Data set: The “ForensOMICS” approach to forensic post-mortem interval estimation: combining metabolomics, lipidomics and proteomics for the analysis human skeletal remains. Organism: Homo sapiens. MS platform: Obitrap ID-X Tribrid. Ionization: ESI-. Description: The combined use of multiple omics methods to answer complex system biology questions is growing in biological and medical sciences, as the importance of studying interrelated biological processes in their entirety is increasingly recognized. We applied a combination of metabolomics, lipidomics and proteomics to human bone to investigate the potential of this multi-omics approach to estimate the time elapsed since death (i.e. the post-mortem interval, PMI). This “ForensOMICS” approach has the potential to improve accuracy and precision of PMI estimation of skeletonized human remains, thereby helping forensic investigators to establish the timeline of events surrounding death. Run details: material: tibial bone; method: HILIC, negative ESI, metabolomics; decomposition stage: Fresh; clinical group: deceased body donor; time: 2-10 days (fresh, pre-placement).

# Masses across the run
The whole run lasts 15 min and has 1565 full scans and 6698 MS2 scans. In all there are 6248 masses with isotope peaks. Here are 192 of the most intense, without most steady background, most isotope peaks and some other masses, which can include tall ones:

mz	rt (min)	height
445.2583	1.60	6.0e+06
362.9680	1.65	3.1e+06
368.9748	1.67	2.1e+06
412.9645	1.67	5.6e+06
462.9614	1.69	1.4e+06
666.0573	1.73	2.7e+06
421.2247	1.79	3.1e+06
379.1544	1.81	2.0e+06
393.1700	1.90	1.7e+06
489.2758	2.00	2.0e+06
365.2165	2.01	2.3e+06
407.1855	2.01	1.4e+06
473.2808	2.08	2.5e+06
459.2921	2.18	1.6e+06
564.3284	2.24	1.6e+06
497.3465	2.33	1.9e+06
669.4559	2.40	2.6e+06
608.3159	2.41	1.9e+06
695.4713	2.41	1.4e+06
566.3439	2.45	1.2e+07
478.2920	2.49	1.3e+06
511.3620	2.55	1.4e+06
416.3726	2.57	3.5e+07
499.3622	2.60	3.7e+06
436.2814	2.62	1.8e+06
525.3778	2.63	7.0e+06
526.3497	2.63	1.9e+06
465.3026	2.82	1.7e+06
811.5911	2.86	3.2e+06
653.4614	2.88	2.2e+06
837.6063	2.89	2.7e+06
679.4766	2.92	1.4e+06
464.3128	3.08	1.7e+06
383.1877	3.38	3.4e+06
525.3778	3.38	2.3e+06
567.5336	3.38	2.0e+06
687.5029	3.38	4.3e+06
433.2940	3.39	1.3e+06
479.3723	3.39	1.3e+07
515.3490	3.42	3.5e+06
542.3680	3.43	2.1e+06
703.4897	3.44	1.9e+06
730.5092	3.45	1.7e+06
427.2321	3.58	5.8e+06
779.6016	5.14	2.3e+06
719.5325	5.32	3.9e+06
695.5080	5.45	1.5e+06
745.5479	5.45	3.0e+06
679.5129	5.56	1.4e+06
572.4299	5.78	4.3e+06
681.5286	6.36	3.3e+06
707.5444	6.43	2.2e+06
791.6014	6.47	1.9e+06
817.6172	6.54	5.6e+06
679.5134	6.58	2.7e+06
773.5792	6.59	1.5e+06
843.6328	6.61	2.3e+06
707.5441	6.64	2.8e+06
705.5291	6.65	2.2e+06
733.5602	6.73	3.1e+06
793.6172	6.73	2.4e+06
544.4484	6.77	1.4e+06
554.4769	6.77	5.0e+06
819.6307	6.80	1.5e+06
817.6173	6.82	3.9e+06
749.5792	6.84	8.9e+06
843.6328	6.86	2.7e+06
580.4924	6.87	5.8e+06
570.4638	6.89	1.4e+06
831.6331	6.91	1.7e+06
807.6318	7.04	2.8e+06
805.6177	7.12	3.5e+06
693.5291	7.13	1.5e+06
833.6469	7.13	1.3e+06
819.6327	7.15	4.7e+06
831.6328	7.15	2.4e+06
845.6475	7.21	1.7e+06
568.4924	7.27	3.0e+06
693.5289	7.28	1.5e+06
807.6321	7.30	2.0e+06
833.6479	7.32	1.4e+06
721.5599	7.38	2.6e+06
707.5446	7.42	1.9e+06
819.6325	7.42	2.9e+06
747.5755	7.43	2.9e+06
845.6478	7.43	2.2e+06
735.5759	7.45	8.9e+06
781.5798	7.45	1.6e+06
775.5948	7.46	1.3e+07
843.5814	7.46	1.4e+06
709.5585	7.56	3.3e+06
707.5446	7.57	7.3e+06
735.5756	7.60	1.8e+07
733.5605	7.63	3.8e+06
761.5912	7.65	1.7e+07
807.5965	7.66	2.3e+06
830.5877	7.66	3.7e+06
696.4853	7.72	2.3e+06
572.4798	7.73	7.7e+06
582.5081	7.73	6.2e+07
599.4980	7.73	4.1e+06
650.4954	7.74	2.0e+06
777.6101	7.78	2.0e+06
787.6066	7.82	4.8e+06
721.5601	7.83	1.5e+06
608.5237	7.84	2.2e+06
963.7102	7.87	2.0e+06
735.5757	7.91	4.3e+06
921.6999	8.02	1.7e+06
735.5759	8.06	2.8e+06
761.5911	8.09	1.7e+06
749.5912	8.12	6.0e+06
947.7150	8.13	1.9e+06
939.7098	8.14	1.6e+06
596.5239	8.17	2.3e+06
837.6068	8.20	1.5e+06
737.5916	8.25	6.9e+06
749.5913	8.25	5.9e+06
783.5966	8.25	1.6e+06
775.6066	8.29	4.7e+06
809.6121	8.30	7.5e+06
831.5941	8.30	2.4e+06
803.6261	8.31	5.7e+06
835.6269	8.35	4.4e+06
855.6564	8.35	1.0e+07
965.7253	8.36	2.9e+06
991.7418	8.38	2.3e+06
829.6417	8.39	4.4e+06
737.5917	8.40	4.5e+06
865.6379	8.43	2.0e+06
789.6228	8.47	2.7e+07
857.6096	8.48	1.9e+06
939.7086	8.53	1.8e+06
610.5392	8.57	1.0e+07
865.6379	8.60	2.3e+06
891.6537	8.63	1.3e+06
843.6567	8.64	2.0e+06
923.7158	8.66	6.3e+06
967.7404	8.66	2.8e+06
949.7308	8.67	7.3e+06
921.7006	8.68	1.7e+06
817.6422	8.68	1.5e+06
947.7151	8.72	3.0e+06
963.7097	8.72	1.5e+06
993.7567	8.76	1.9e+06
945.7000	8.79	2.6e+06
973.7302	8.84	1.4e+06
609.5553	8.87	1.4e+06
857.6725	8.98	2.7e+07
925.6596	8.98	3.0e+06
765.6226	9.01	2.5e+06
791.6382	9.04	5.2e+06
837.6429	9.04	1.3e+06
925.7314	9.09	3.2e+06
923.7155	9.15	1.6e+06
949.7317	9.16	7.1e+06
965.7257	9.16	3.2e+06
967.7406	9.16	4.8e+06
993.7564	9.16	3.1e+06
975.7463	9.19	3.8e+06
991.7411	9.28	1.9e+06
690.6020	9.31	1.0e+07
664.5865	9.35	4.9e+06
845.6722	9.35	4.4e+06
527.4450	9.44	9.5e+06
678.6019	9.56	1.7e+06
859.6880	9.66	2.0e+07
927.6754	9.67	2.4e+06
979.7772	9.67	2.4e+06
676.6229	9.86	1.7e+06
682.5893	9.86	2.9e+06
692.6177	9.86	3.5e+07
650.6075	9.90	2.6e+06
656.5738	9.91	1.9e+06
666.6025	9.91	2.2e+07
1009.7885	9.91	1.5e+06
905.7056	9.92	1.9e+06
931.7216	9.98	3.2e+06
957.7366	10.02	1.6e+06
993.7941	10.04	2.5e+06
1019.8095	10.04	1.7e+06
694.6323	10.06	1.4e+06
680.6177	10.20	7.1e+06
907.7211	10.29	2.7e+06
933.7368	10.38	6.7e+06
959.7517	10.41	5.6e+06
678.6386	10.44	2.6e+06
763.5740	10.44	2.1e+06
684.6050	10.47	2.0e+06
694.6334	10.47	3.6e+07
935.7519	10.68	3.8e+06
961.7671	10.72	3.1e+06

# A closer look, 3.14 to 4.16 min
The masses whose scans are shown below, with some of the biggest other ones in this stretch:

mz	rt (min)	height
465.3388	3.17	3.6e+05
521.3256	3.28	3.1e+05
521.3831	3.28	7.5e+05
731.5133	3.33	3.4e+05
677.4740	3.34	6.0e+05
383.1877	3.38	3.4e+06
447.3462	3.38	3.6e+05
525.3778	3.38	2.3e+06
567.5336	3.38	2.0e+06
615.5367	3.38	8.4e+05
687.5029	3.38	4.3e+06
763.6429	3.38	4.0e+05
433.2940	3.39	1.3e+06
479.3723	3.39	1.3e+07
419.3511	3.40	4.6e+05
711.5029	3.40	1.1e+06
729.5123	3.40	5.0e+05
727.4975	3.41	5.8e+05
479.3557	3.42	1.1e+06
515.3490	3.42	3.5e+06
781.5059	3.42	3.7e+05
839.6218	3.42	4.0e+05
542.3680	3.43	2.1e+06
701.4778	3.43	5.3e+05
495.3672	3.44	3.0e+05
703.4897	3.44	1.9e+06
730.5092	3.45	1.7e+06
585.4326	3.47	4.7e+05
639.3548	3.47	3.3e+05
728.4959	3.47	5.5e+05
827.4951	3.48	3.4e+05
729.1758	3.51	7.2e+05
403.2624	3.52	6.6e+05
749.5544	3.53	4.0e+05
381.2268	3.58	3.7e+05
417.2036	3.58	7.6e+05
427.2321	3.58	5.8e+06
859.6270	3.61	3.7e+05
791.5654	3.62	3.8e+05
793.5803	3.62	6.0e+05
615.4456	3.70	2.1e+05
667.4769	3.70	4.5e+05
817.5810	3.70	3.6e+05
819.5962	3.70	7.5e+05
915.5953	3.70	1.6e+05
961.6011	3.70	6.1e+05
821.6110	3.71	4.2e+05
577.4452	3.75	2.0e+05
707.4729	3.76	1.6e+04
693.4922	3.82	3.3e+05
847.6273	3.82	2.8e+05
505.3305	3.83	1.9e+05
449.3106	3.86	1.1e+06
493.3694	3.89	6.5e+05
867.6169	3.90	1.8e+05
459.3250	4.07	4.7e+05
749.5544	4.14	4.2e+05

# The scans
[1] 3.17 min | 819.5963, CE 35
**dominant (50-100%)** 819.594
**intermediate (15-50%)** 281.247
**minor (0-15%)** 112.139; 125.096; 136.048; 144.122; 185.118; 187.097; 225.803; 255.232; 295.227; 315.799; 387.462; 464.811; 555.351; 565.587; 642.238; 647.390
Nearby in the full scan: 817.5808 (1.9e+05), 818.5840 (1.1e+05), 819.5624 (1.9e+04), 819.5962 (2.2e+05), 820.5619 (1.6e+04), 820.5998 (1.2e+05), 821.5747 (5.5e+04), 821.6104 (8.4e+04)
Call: The ion is C48H83O10-. A better scan would help confirm this.

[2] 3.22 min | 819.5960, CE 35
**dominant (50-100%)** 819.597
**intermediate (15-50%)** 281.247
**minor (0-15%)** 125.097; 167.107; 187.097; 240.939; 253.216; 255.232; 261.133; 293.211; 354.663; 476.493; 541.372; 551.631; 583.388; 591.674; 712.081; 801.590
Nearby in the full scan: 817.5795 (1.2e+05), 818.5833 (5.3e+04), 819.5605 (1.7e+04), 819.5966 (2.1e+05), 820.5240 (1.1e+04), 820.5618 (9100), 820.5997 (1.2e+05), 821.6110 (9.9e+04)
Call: Ion formula probably C48H83O10-.
Assigned peaks: 819.597: C48H83O10- precursor | 541.372: C30H53O8- | 293.211: C18H29O3- | 281.247: C18H33O2- | 261.133: C12H21O6- | 255.232: C16H31O2- | 253.216: C16H29O2- | 187.097: C9H15O4- | 167.107: C10H15O2- | 125.097: C8H13O-

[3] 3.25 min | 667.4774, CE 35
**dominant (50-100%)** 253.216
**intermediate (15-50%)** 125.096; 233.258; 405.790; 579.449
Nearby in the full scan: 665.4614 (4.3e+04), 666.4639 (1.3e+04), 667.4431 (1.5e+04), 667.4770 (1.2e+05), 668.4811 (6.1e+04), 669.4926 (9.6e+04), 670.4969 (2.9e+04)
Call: Ion formula probably C38H67O9-. A better scan would help confirm this. Confidence 0.79.
Chance of each structure for C37H66O7 [M+HCOO]-: Bullatacin, CCCCCCCCCCC(O)C1CCC(C2CCC(C(O)CCCCCCCCCCC(O)CC3=CC(C)OC3=O)O2)O1, p=0.11 | none of these, p=0.89
Assigned peaks: 253.216: C16H29O2- | 125.096: C8H13O-

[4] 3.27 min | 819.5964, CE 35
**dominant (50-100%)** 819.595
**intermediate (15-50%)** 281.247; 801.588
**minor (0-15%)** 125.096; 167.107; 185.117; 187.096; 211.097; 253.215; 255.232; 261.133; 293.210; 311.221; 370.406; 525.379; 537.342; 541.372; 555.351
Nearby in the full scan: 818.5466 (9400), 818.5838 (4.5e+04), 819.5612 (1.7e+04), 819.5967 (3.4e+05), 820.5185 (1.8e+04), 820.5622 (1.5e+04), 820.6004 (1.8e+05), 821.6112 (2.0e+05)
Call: The ion is C48H83O10-. Confidence 0.98. Likely class: Glycerolipids.
Assigned peaks: 819.595: C48H83O10- precursor | 555.351: C30H51O9- | 541.372: C30H53O8- | 537.342: C30H49O8- | 311.221: C18H31O4- | 293.210: C18H29O3- | 281.247: C18H33O2- | 261.133: C12H21O6- | 255.232: C16H31O2- | 253.215: C16H29O2- | 211.097: C11H15O4- | 187.096: C9H15O4- | 185.117: C10H17O3- | 167.107: C10H15O2- | 125.096: C8H13O-

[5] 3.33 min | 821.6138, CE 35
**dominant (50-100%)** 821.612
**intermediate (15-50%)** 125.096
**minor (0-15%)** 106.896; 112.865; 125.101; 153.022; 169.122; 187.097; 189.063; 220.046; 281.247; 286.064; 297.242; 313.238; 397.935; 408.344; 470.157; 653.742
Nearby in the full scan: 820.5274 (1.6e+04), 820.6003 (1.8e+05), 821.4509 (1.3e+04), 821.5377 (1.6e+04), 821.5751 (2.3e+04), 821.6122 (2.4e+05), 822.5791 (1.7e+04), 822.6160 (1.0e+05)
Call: Unassigned.

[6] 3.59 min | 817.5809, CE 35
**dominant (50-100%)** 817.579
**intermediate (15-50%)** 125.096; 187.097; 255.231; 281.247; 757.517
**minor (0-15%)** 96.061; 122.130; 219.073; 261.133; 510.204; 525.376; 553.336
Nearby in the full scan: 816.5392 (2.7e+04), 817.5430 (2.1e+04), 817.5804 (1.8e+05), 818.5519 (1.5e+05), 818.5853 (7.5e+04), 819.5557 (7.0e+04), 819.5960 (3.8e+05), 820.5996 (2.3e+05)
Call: Ion formula probably C48H81O10-.
Assigned peaks: 817.579: C48H81O10- precursor | 553.336: C30H49O9- | 525.376: C30H53O7- | 281.247: C18H33O2- | 261.133: C12H21O6- | 255.231: C16H31O2- | 187.097: C9H15O4- | 125.096: C8H13O-

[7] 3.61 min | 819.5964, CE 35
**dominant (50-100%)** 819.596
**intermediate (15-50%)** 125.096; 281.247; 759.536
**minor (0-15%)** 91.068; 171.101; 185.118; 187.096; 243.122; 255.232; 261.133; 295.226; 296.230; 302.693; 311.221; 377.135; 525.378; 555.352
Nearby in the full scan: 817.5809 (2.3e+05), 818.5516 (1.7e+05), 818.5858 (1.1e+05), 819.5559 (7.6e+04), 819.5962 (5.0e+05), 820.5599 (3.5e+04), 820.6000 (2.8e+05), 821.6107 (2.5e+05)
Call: Ion formula probably C48H83O10-.
Assigned peaks: 819.596: C48H83O10- precursor | 759.536: C45H75O9- | 555.352: C30H51O9- | 525.378: C30H53O7- | 311.221: C18H31O4- | 295.226: C18H31O3- | 281.247: C18H33O2- | 261.133: C12H21O6- | 255.232: C16H31O2- | 243.122: C12H19O5- | 187.096: C9H15O4- | 185.118: C10H17O3- | 171.101: C9H15O3- | 125.096: C8H13O-

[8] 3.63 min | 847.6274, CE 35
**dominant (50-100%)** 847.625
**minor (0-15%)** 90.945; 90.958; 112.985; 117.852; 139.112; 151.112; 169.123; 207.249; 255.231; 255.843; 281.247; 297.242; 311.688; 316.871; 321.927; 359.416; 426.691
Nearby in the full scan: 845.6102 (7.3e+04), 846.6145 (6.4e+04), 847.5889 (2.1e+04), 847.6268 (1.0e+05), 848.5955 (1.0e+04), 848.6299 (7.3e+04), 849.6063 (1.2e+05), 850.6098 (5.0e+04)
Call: No annotation.

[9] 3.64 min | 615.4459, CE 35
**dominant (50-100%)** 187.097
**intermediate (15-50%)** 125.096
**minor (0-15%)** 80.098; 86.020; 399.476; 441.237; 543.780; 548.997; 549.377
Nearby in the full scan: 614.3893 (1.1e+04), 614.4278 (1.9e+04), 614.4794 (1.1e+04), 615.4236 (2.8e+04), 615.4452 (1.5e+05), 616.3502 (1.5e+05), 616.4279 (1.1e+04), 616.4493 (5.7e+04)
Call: Tentative formulas, best first: C34H63O9-, score 0.85. Under C34H63O9-: fragment formulas: 549.377 C32H53O7-, 187.097 C9H15O4-, 125.096 C8H13O-.

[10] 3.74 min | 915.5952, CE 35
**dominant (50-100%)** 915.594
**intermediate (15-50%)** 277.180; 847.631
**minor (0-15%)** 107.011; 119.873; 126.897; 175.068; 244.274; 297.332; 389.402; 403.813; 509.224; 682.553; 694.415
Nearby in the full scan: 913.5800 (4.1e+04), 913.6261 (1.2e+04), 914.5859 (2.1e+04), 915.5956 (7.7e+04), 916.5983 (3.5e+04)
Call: Ion formula probably C56H83O10-. This ion alone may not settle the call.

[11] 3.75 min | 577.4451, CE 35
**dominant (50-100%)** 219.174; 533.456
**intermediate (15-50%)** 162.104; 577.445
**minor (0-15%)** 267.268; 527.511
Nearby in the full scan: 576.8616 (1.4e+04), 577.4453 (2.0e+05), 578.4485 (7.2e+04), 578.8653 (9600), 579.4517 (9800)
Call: Ion formula probably C35H61O6-. Confidence 0.62.
Assigned peaks: 577.445: C35H61O6- precursor | 533.456: C34H61O4- | 267.268: C18H35O- | 219.174: C15H23O- | 162.104: C11H14O-•

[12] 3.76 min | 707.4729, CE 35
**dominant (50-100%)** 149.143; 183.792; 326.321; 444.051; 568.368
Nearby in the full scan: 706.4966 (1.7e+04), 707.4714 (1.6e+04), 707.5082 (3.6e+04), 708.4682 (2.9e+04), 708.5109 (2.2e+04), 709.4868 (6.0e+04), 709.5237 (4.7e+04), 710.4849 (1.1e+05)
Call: Ion formula probably C40H67O10-. A better scan would help confirm this. Much of the strong signal is not assigned to this ion. The spectrum may be mixed.

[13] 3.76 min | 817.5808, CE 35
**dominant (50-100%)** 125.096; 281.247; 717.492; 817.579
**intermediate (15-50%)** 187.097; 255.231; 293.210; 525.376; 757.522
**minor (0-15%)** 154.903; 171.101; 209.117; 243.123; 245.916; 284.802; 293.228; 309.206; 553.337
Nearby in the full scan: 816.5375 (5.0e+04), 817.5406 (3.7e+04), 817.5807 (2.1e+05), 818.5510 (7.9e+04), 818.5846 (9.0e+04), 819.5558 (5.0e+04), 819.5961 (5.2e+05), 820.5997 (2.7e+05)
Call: Ion formula probably C48H81O10-.
Assigned peaks: 817.579: C48H81O10- precursor | 757.522: C45H73O9- | 717.492: C42H69O9- | 525.376: C30H53O7- | 309.206: C18H29O4- | 293.210: C18H29O3- | 281.247: C18H33O2- | 255.231: C16H31O2- | 243.123: C12H19O5- | 209.117: C12H17O3- | 187.097: C9H15O4- | 171.101: C9H15O3- | 125.096: C8H13O-

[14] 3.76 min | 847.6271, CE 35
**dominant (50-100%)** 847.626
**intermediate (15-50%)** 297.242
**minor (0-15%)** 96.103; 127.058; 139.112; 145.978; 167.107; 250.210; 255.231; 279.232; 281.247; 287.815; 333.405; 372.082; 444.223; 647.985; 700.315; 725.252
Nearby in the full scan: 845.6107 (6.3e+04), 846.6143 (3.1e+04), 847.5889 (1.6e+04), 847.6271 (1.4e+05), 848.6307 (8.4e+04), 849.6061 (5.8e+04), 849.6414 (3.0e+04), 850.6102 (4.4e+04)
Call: No confident match or formula.

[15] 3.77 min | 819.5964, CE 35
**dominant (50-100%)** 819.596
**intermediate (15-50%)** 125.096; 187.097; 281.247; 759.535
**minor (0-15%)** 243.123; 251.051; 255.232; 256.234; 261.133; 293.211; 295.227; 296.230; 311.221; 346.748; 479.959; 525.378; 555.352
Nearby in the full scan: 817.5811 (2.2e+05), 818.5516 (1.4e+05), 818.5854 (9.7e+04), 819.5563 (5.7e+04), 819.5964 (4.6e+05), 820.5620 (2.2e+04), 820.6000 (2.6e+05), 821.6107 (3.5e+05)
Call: Ion formula probably C48H83O10-.
Assigned peaks: 819.596: C48H83O10- precursor | 759.535: C45H75O9- | 555.352: C30H51O9- | 525.378: C30H53O7- | 311.221: C18H31O4- | 293.211: C18H29O3- | 281.247: C18H33O2- | 261.133: C12H21O6- | 255.232: C16H31O2- | 243.123: C12H19O5- | 187.097: C9H15O4- | 125.096: C8H13O-

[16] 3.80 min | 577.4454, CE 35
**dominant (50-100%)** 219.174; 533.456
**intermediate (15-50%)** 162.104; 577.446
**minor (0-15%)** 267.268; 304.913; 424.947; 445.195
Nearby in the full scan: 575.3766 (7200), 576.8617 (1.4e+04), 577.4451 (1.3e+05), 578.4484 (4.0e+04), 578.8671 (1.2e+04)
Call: Ion formula probably C35H61O6-. Confidence 0.62.
Assigned peaks: 577.446: C35H61O6- precursor | 533.456: C34H61O4- | 267.268: C18H35O- | 219.174: C15H23O- | 162.104: C11H14O-•

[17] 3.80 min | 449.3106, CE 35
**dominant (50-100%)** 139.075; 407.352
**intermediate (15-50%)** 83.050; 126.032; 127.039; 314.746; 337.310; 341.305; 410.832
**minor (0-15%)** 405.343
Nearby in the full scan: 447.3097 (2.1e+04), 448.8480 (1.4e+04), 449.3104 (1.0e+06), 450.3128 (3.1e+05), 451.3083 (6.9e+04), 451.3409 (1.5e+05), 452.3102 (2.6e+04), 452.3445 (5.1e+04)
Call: Unassigned.

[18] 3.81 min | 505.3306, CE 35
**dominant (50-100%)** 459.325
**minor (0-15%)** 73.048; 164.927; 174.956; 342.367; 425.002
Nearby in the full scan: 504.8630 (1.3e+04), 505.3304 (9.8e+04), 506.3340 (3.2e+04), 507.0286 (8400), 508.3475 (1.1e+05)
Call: Ion formula probably C33H45O4-. A better scan would help confirm this. Confidence 0.71.
Assigned peaks: 459.325: C32H43O2-

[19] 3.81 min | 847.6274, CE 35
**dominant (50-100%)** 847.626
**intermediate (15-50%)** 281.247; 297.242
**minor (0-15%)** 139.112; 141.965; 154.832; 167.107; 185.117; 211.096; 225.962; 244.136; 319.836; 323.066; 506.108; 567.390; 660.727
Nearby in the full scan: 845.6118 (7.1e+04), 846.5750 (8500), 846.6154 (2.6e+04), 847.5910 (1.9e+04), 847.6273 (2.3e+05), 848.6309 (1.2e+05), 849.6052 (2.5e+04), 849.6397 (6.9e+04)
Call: No confident match or formula.

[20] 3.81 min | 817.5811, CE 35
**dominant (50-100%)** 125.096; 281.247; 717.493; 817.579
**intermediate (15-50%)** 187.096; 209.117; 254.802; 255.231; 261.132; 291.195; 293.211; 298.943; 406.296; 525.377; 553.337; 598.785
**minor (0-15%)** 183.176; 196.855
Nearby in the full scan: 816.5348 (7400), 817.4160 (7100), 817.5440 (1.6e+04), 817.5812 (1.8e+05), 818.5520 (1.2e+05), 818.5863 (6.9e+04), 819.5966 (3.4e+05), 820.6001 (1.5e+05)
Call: The ion is C48H81O10-. Confidence 0.96.
Assigned peaks: 817.579: C48H81O10- precursor | 717.493: C42H69O9- | 553.337: C30H49O9- | 525.377: C30H53O7- | 293.211: C18H29O3- | 291.195: C18H27O3- | 281.247: C18H33O2- | 261.132: C12H21O6- | 255.231: C16H31O2- | 209.117: C12H17O3- | 187.096: C9H15O4- | 125.096: C8H13O-

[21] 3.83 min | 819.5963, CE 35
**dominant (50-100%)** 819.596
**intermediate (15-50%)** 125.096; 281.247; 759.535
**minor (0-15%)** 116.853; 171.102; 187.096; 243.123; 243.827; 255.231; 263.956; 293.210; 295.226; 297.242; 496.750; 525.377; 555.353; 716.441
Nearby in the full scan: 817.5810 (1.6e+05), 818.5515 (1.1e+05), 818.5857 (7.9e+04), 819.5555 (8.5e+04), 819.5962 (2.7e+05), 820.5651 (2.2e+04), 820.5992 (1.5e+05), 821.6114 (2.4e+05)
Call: The ion is C48H83O10-. Confidence 0.98. Likely class: Glycerolipids.
Assigned peaks: 819.596: C48H83O10- precursor | 525.377: C30H53O7- | 297.242: C18H33O3- | 295.226: C18H31O3- | 293.210: C18H29O3- | 281.247: C18H33O2- | 255.231: C16H31O2- | 243.123: C12H19O5- | 187.096: C9H15O4- | 171.102: C9H15O3- | 125.096: C8H13O-

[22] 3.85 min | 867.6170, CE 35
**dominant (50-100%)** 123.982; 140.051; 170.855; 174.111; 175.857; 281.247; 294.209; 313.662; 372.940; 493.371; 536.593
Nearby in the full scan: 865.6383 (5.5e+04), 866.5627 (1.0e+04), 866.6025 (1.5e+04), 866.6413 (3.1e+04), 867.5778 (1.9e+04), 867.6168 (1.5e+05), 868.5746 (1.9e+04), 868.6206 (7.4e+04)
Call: Ion formula probably C49H87O12-. This ion alone may not settle the call.

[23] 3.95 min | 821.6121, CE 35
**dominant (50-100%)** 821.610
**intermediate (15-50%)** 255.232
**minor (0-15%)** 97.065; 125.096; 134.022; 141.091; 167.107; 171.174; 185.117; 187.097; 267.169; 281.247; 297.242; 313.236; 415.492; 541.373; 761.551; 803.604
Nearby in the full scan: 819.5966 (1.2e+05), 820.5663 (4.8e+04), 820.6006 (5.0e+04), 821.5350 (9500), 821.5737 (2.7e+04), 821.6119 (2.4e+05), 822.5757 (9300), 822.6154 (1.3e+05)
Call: The ion is C48H85O10-. Confidence 0.96.
Assigned peaks: 821.610: C48H85O10- precursor | 761.551: C45H77O9- | 313.236: C18H33O4- | 297.242: C18H33O3- | 281.247: C18H33O2- | 255.232: C16H31O2- | 187.097: C9H15O4- | 185.117: C10H17O3- | 171.174: C11H23O- | 167.107: C10H15O2- | 141.091: C8H13O2- | 125.096: C8H13O- | 97.065: C6H9O-

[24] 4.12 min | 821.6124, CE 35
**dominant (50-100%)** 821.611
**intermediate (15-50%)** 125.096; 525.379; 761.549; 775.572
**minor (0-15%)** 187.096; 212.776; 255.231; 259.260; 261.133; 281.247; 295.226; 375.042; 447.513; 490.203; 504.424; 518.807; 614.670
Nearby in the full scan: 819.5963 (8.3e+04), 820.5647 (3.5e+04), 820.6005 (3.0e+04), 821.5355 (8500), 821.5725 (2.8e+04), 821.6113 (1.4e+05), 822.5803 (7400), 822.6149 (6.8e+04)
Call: The ion is C48H85O10-. A better scan would help confirm this.

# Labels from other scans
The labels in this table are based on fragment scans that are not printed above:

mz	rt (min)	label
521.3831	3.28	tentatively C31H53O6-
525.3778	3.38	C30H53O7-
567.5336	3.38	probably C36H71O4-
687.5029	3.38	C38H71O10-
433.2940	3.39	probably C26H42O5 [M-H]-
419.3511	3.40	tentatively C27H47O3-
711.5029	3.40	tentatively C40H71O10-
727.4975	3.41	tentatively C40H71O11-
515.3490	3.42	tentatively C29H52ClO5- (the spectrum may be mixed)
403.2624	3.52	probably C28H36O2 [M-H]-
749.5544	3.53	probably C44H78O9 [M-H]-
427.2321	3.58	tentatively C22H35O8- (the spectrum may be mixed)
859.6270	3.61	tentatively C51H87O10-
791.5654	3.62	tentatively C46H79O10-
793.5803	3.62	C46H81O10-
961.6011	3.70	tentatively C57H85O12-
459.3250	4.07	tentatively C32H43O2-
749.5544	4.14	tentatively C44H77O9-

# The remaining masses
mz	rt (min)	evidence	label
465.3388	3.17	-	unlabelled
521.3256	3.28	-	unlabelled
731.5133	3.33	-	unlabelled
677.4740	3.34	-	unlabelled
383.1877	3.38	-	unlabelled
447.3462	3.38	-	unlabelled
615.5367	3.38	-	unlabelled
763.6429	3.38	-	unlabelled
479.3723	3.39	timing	probably [M-H]- of the molecule that gives 515.3490 (tentatively C29H52O5)
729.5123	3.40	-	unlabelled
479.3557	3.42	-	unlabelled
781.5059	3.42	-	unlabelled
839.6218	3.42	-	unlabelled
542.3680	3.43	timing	probably [M+NO3]- of the molecule that gives 515.3490 (tentatively C29H52O5)
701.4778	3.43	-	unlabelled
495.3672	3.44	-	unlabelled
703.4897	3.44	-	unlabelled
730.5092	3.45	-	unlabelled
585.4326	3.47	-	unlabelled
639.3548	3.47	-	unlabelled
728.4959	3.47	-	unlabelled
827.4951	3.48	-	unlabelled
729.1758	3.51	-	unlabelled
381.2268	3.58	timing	probably [M-H]- of the molecule that gives 427.2321 (tentatively C21H34O6)
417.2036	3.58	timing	probably [M+Cl]- of the molecule that gives 427.2321 (tentatively C21H34O6)
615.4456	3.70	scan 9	unlabelled
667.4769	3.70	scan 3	tentatively C38H67O9-
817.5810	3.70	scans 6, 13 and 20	tentatively C48H81O10-
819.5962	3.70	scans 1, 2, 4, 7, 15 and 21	probably C48H83O10-
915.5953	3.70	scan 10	tentatively C56H83O10-
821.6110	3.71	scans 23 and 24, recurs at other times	C48H85O10- (perhaps background, or a peak's tail)
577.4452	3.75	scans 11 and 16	tentatively C35H61O6-
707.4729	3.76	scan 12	tentatively C40H67O10- (the spectrum may be mixed)
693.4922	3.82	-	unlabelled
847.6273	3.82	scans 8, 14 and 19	unlabelled
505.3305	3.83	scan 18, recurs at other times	tentatively C33H45O4- (perhaps background, or a peak's tail)
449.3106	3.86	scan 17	unlabelled
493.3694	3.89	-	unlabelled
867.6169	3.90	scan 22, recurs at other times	tentatively C49H87O12- (perhaps background, or a peak's tail)

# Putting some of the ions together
- At 3.42 min, 3 masses probably come from one molecule, C29H52O5: 515.3490 [M+Cl]-, 479.3723 [M-H]- and 542.3680 [M+NO3]-.
- At 3.58 min, 3 masses probably come from one molecule, C21H34O6: 427.2321 [M+HCOO]-, 381.2268 [M-H]- and 417.2036 [M+Cl]-.